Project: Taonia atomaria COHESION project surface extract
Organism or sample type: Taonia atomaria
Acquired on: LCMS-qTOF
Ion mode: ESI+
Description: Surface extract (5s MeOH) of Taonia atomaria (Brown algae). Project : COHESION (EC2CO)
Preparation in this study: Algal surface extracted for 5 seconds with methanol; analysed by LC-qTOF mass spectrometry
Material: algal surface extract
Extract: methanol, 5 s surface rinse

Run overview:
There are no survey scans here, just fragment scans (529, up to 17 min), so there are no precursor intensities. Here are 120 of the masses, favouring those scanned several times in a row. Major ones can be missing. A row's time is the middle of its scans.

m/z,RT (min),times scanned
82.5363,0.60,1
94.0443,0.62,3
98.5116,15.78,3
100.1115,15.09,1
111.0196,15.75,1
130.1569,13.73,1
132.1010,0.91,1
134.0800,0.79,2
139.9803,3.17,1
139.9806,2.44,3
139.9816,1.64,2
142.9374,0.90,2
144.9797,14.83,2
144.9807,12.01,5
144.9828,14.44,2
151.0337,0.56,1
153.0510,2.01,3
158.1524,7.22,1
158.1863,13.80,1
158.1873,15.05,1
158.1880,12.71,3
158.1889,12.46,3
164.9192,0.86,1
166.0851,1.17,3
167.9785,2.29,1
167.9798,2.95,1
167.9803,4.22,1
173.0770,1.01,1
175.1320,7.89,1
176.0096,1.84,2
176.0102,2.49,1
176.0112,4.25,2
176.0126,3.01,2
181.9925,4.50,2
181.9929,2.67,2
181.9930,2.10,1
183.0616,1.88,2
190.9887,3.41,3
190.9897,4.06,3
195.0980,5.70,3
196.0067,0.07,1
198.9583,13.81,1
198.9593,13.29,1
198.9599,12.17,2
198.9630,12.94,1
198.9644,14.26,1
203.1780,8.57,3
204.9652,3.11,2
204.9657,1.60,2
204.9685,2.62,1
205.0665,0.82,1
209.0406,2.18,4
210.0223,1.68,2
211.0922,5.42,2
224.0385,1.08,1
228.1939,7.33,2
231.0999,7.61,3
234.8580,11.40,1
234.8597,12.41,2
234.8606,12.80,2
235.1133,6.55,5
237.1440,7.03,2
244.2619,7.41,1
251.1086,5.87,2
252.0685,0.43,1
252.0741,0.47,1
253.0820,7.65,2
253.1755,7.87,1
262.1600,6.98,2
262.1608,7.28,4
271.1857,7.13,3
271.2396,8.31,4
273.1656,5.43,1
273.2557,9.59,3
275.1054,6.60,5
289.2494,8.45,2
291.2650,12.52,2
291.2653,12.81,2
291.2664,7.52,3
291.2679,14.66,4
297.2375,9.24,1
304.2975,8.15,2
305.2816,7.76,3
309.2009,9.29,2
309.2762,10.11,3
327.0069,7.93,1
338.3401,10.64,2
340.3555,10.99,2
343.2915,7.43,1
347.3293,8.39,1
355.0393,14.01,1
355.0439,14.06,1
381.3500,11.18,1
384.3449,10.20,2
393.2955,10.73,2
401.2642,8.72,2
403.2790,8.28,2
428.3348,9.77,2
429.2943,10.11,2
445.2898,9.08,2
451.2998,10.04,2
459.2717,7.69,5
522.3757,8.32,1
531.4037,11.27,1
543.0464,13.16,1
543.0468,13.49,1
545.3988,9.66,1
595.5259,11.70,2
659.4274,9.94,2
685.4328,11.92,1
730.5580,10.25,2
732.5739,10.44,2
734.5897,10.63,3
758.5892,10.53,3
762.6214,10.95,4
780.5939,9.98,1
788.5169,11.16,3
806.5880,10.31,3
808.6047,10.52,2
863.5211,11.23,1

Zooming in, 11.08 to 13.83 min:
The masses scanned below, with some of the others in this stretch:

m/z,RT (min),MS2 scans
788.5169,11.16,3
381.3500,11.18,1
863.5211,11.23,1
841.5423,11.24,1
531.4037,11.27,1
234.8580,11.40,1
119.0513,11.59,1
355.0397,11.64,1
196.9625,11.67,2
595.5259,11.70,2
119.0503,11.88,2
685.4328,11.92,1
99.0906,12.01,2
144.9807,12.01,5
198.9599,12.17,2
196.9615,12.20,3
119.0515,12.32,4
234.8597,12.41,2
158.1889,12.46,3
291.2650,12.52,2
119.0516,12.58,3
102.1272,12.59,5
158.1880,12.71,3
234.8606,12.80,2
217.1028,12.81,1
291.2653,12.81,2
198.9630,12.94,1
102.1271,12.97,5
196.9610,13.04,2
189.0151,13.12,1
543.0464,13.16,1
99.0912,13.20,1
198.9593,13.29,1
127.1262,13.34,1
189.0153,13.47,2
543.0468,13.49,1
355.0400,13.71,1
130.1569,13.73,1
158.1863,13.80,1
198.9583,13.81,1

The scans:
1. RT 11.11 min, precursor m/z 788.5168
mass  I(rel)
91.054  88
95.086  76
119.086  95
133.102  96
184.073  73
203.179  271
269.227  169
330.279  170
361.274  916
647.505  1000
The ion is C45H75NO8P+. Confidence 1.00.
Peaks: 91.054 C7H7+ | 95.086 C7H11+ | 119.086 C9H11+ | 133.102 C10H13+ | 184.073 C5H15NO4P+ | 203.179 C15H23+ | 269.227 C20H29+ | 330.279 C22H36NO+ | 361.274 C23H37O3+ | 647.505 C43H67O4+

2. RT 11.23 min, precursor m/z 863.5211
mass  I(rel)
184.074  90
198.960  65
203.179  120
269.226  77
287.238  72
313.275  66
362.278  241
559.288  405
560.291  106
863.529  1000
Unknown.

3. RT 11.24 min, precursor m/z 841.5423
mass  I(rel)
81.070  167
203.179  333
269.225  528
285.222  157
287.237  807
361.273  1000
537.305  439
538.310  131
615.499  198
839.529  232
By mass alone: 81.070 C6H9+.

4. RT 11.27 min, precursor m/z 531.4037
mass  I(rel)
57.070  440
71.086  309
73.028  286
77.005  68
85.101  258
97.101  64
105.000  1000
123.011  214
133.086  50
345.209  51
Likely CCCCCCCCCCCCOC(=O)CCSCCC(=O)OCCCCCCC(O)CCCCC or a close isomer (C30H58O5S, [M+H]+). Confidence 0.84.
Peaks: 57.070 C4H9+ | 71.086 C5H11+ | 73.028 C3H5O2+ | 77.005 C2H5OS+ | 85.101 C6H13+ | 97.101 C7H13+ | 105.000 C3H5O2S+ | 123.011 C3H7O3S+ | 345.209 C18H33O4S+

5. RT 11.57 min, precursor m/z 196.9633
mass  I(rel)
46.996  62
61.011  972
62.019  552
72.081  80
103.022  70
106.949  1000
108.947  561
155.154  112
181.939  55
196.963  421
Ion formula probably C5H10BrOS+. Confidence 0.61.
Candidates for C5H10BrOS [M]+, with the chance of each: C[S+](C)CC(=O)CBr (in silico) (5%) | CC(Br)C(=O)[S+](C)C (in silico) (4%) | CC(=O)C(Br)[S+](C)C (in silico) (3%) | none of these (88%)
Peaks: 46.996 CH3S+ | 61.011 C2H5S+ | 103.022 C4H7OS+ (CH3Br lost) | 106.949 C2H4Br+ (C3H6OS lost) | 196.963 precursor

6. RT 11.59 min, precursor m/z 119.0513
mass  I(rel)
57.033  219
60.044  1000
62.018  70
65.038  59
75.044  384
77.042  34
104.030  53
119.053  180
Ion formula probably C5H11OS+. Much of the strong signal is not assigned to this ion.

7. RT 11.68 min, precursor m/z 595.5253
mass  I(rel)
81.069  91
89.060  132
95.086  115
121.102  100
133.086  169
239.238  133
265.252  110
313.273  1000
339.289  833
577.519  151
Ion formula probably C37H71O5+.
Peaks: 81.069 C6H9+ | 95.086 C7H11+ | 121.102 C9H13+ | 239.238 C16H31O+ | 265.252 C18H33O+ | 313.273 C19H37O3+ | 339.289 C21H39O3+ | 577.519 C37H69O4+ (H2O lost)

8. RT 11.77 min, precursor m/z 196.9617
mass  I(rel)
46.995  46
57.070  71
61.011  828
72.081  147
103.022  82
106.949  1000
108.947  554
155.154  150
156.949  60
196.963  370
Ion formula probably C5H10BrOS+. Confidence 0.61.
Candidates for C5H10BrOS [M]+, with the chance of each: C[S+](C)CC(=O)CBr (in silico) (5%) | CC(Br)C(=O)[S+](C)C (in silico) (4%) | CC(=O)C(Br)[S+](C)C (in silico) (3%) | none of these (88%)
Peaks: 46.995 CH3S+ | 57.070 C4H9+ | 61.011 C2H5S+ | 103.022 C4H7OS+ (CH3Br lost) | 106.949 C2H4Br+ (C3H6OS lost) | 196.963 precursor

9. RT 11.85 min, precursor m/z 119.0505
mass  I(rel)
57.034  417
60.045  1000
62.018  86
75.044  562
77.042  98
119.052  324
Unassigned.

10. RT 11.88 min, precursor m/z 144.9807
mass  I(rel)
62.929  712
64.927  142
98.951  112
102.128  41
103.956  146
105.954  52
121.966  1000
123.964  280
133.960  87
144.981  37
Reads as inorganic or metal-containing ion. Confidence 0.80.

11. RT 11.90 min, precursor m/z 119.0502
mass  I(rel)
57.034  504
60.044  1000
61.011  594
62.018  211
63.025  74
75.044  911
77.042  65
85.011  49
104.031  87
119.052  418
Ion C5H11OS+, likely [M+H]+ of C5H10OS; structure open. Much of the strong signal is not assigned to this ion.

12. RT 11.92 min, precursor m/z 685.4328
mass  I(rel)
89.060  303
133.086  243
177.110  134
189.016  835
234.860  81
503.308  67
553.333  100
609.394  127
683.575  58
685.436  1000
Ion formula probably C42H63NaO4P+. This ion alone may not settle the call.

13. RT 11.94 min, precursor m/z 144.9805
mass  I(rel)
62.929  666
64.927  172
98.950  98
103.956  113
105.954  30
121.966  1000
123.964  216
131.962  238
Reads as inorganic or metal-containing ion. Confidence 0.80.

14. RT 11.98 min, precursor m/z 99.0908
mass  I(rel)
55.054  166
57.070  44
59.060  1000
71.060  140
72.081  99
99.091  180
Ion C5H11N2+, likely [M+H]+ of C5H10N2; structure open. Confidence 0.95.
Peaks: 55.054 C4H7+ (CH4N2 lost) | 57.070 C4H9+ (CH2N2 lost) | 59.060 C2H7N2+ (C3H4 lost) | 71.060 C3H7N2+ (C2H4 lost) | 72.081 C4H10N+ (HCN lost) | 99.091 precursor

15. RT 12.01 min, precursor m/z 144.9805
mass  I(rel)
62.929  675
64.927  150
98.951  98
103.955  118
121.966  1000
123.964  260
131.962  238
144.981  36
Reads as inorganic or metal-containing ion. Confidence 0.80.

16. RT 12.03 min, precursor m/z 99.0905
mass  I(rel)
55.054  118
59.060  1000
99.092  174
Ion C5H11N2+, likely [M+H]+ of C5H10N2; structure open. Confidence 0.90.
Candidates for C5H10N2 [M+H]+, with the chance of each: 1-but-3-ynyl-1-methylhydrazine, C#CCCN(C)N (15%) | none of these (85%)
Peaks: 55.054 C4H7+ (CH4N2 lost) | 59.060 C2H7N2+ (C3H4 lost) | 99.092 precursor

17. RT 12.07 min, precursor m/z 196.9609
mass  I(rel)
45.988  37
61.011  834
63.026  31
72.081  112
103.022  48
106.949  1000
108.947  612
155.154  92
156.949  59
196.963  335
Ion formula probably C5H10BrOS+. Confidence 0.61.
Candidates for C5H10BrOS [M]+, with the chance of each: C[S+](C)CC(=O)CBr (in silico) (5%) | CC(Br)C(=O)[S+](C)C (in silico) (4%) | CC(=O)C(Br)[S+](C)C (in silico) (3%) | none of these (88%)
Peaks: 61.011 C2H5S+ | 106.949 C2H4Br+ (C3H6OS lost) | 196.963 precursor

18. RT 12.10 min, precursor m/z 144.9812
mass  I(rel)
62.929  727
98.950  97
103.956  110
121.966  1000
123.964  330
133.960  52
Reads as inorganic or metal-containing ion. Confidence 0.80.

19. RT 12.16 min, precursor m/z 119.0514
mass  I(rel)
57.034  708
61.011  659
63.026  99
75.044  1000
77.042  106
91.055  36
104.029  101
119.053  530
The ion is C5H11OS+. Confidence 0.98.
Peaks: 57.034 C3H5O+ (C2H6S lost) | 61.011 C2H5S+ (C3H6O lost) | 63.026 C2H7S+ (C3H4O lost) | 77.042 C3H9S+ (C2H2O lost) | 119.053 precursor

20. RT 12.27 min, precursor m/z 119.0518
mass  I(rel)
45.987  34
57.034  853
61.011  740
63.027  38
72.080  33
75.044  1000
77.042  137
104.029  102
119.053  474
The ion is C5H11OS+. Confidence 0.98. Class: Organooxygen compounds.
Peaks: 57.034 C3H5O+ (C2H6S lost) | 61.011 C2H5S+ (C3H6O lost) | 77.042 C3H9S+ (C2H2O lost) | 119.053 precursor

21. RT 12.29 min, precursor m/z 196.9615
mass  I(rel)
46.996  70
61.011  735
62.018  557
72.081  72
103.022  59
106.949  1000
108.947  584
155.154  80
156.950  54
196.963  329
Ion formula probably C5H10BrOS+. Confidence 0.61.
Candidates for C5H10BrOS [M]+, with the chance of each: C[S+](C)CC(=O)CBr (in silico) (5%) | CC(Br)C(=O)[S+](C)C (in silico) (4%) | CC(=O)C(Br)[S+](C)C (in silico) (3%) | none of these (88%)
Peaks: 46.996 CH3S+ | 61.011 C2H5S+ | 103.022 C4H7OS+ (CH3Br lost) | 106.949 C2H4Br+ (C3H6OS lost) | 196.963 precursor

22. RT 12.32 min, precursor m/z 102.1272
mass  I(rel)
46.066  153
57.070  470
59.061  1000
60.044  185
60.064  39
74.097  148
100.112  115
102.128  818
Ion C6H16N+, likely [M+H]+ of C6H15N; structure open.

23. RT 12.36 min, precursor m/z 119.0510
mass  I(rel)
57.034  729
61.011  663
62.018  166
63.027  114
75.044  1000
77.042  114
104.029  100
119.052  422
The ion is C5H11OS+. Confidence 0.98.
Peaks: 57.034 C3H5O+ (C2H6S lost) | 61.011 C2H5S+ (C3H6O lost) | 63.027 C2H7S+ (C3H4O lost) | 77.042 C3H9S+ (C2H2O lost) | 119.052 precursor

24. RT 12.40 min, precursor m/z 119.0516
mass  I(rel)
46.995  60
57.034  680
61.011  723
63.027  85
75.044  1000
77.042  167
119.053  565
The ion is C5H11OS+. Confidence 0.98.
Peaks: 46.995 CH3S+ (C4H8O lost) | 57.034 C3H5O+ (C2H6S lost) | 61.011 C2H5S+ (C3H6O lost) | 63.027 C2H7S+ (C3H4O lost) | 77.042 C3H9S+ (C2H2O lost) | 119.053 precursor

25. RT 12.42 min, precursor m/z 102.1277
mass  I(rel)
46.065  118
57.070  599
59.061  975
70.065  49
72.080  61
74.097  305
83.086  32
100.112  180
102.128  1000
Ion C6H16N+, likely [M+H]+ of C6H15N; structure open.

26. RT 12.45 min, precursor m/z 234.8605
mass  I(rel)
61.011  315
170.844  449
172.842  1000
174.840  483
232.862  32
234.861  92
Reads as inorganic or metal-containing ion. Confidence 0.80.

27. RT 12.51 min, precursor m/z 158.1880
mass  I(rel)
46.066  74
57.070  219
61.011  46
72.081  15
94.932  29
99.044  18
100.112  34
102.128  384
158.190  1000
Ion C10H24N+, likely [M+H]+ of C10H23N; structure open. Confidence 0.90.
Candidates for C10H23N [M+H]+, with the chance of each: N-butyl-N-ethylbutan-1-amine, CCCCN(CC)CCCC (6%) | N,N-dipropylbutan-1-amine, CCCCN(CCC)CCC (4%) | none of these (90%)
Peaks: 46.066 C2H8N+ | 57.070 C4H9+ | 100.112 C6H14N+ (C4H10 lost) | 102.128 C6H16N+ (C4H8 lost) | 158.190 precursor

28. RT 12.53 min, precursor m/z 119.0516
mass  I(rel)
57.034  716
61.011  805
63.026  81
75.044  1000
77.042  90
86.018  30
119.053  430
The ion is C5H11OS+. Confidence 0.98. Class: Organooxygen compounds.
Peaks: 57.034 C3H5O+ (C2H6S lost) | 61.011 C2H5S+ (C3H6O lost) | 63.026 C2H7S+ (C3H4O lost) | 77.042 C3H9S+ (C2H2O lost) | 119.053 precursor

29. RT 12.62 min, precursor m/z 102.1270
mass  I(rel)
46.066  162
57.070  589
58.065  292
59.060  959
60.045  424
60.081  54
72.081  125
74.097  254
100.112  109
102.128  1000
Ion C6H16N+, likely [M+H]+ of C6H15N; structure open.

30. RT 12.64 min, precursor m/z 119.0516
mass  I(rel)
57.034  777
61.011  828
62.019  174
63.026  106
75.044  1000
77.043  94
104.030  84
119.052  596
The ion is C5H11OS+. Confidence 0.98.
Peaks: 57.034 C3H5O+ (C2H6S lost) | 61.011 C2H5S+ (C3H6O lost) | 63.026 C2H7S+ (C3H4O lost) | 77.043 C3H9S+ (C2H2O lost) | 119.052 precursor

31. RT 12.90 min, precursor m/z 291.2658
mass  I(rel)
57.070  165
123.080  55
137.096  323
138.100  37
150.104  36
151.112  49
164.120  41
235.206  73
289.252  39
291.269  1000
Ion formula probably C20H35O+. Confidence 0.79.
Peaks: 57.070 C4H9+ | 123.080 C8H11O+ | 137.096 C9H13O+ | 150.104 C10H14O+• | 151.112 C10H15O+ | 164.120 C11H16O+• | 235.206 C16H27O+ (C4H8 lost) | 291.269 precursor

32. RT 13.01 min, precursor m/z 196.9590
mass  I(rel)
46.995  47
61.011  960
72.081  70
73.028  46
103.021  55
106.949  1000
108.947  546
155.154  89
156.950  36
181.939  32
Not annotated.

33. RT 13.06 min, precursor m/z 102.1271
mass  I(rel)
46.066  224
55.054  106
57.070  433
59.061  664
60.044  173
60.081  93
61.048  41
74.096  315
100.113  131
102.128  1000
Ion C6H16N+, likely [M+H]+ of C6H15N; structure open. Confidence 0.98.
Candidates for C6H15N [M+H]+, with the chance of each: N,N-dimethylbutylamine, CCCCN(C)C (36%) | Triethylamine, CCN(CC)CC (11%) | hexylamine, CCCCCCN (4%) | none of these (49%)
Peaks: 46.066 C2H8N+ (C4H8 lost) | 55.054 C4H7+ | 57.070 C4H9+ (C2H7N lost) | 60.081 C3H10N+ (C3H6 lost) | 74.096 C4H12N+ (C2H4 lost) | 102.128 precursor

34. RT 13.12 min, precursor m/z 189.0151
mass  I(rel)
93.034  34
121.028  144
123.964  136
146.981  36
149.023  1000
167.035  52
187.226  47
Ion C8H6NaO4+, likely [M+Na]+ of C8H6O4; structure open. Confidence 0.98.
Candidates for C8H6O4 [M+Na]+, with the chance of each: Terephthalic acid, O=C(O)c1ccc(C(=O)O)cc1 (38%) | Piperonylic Acid, O=C(O)c1ccc2c(c1)OCO2 (3%) | 3-(5-formylfuran-2-yl)prop-2-enoic acid, O=Cc1ccc(C=CC(=O)O)o1 (3%) | none of these (56%)
Peaks: 121.028 C7H5O2+ (CHNaO2 lost) | 149.023 C8H5O3+ (HNaO lost)

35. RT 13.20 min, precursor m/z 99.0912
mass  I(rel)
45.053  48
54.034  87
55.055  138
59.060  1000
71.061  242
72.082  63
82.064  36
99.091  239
Ion C5H11N2+, likely [M+H]+ of C5H10N2; structure open. Confidence 0.95.
Peaks: 54.034 C3H4N+ (C2H7N lost) | 55.055 C4H7+ (CH4N2 lost) | 59.060 C2H7N2+ (C3H4 lost) | 71.061 C3H7N2+ (C2H4 lost) | 99.091 precursor

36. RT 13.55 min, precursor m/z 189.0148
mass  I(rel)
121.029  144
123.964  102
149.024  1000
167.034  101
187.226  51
Ion C8H6NaO4+, likely [M+Na]+ of C8H6O4; structure open. Confidence 0.98.
Candidates for C8H6O4 [M+Na]+, with the chance of each: Terephthalic acid, O=C(O)c1ccc(C(=O)O)cc1 (38%) | Piperonylic Acid, O=C(O)c1ccc2c(c1)OCO2 (3%) | 3-(5-formylfuran-2-yl)prop-2-enoic acid, O=Cc1ccc(C=CC(=O)O)o1 (3%) | none of these (56%)
Peaks: 121.029 C7H5O2+ (CHNaO2 lost) | 149.024 C8H5O3+ (HNaO lost)

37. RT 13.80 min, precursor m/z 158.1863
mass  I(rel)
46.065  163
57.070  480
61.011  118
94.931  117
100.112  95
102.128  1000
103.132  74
Ion C10H24N+, likely [M+H]+ of C10H23N; structure open. Confidence 0.90. Class: Organonitrogen compounds.
Candidates for C10H23N [M+H]+, with the chance of each: N-butyl-N-ethylbutan-1-amine, CCCCN(CC)CCCC (6%) | N,N-dipropylbutan-1-amine, CCCCN(CCC)CCC (4%) | none of these (90%)
Peaks: 46.065 C2H8N+ | 57.070 C4H9+ | 100.112 C6H14N+ (C4H10 lost) | 102.128 C6H16N+ (C4H8 lost)

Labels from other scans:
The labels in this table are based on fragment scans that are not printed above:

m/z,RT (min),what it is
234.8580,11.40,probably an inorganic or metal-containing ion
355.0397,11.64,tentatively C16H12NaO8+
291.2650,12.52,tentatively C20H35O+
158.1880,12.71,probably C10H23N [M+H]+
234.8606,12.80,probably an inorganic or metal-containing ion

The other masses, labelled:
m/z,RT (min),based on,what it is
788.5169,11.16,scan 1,C45H75NO8P+
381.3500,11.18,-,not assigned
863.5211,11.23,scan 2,not assigned
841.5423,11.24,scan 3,not assigned
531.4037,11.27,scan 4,"likely CCCCCCCCCCCCOC(=O)CCSCCC(=O)OCCCCCCC(O)CCCCC or an isomer, C30H58O5S [M+H]+, usually a lab contaminant"
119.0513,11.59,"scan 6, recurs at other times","tentatively C5H11OS+ (the spectrum may be mixed) (perhaps background, or a peak's tail)"
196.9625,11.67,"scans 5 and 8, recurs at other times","tentatively C5H10BrOS+ (perhaps background, or a peak's tail)"
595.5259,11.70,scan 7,tentatively C37H71O5+
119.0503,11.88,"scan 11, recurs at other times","probably C5H10OS [M+H]+ (the spectrum may be mixed) (perhaps background, or a peak's tail)"
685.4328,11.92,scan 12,tentatively C42H63NaO4P+
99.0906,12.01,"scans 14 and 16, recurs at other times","probably C5H10N2 [M+H]+ (perhaps background, or a peak's tail)"
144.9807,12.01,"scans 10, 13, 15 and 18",probably an inorganic or metal-containing ion
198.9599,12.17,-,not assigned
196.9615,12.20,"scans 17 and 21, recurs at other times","tentatively C5H10BrOS+ (perhaps background, or a peak's tail)"
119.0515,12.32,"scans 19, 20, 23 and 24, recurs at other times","C5H11OS+ (perhaps background, or a peak's tail)"
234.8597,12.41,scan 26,probably an inorganic or metal-containing ion
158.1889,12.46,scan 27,probably C10H23N [M+H]+
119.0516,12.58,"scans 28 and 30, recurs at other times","C5H11OS+ (perhaps background, or a peak's tail)"
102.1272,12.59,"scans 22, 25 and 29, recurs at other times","probably C6H15N [M+H]+ (perhaps background, or a peak's tail)"
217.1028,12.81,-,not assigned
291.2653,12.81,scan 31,tentatively C20H35O+
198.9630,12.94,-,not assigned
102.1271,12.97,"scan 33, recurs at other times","probably C6H15N [M+H]+ (perhaps background, or a peak's tail)"
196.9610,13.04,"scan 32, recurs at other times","not assigned (perhaps background, or a peak's tail)"
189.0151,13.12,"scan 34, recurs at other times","probably C8H6O4 [M+Na]+ (perhaps background, or a peak's tail)"
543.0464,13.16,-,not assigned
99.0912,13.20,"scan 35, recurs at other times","probably C5H10N2 [M+H]+ (perhaps background, or a peak's tail)"
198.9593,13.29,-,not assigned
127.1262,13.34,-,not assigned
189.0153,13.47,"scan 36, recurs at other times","probably C8H6O4 [M+Na]+ (perhaps background, or a peak's tail)"
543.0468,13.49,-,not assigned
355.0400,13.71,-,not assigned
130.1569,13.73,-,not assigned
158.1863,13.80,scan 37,probably C10H23N [M+H]+
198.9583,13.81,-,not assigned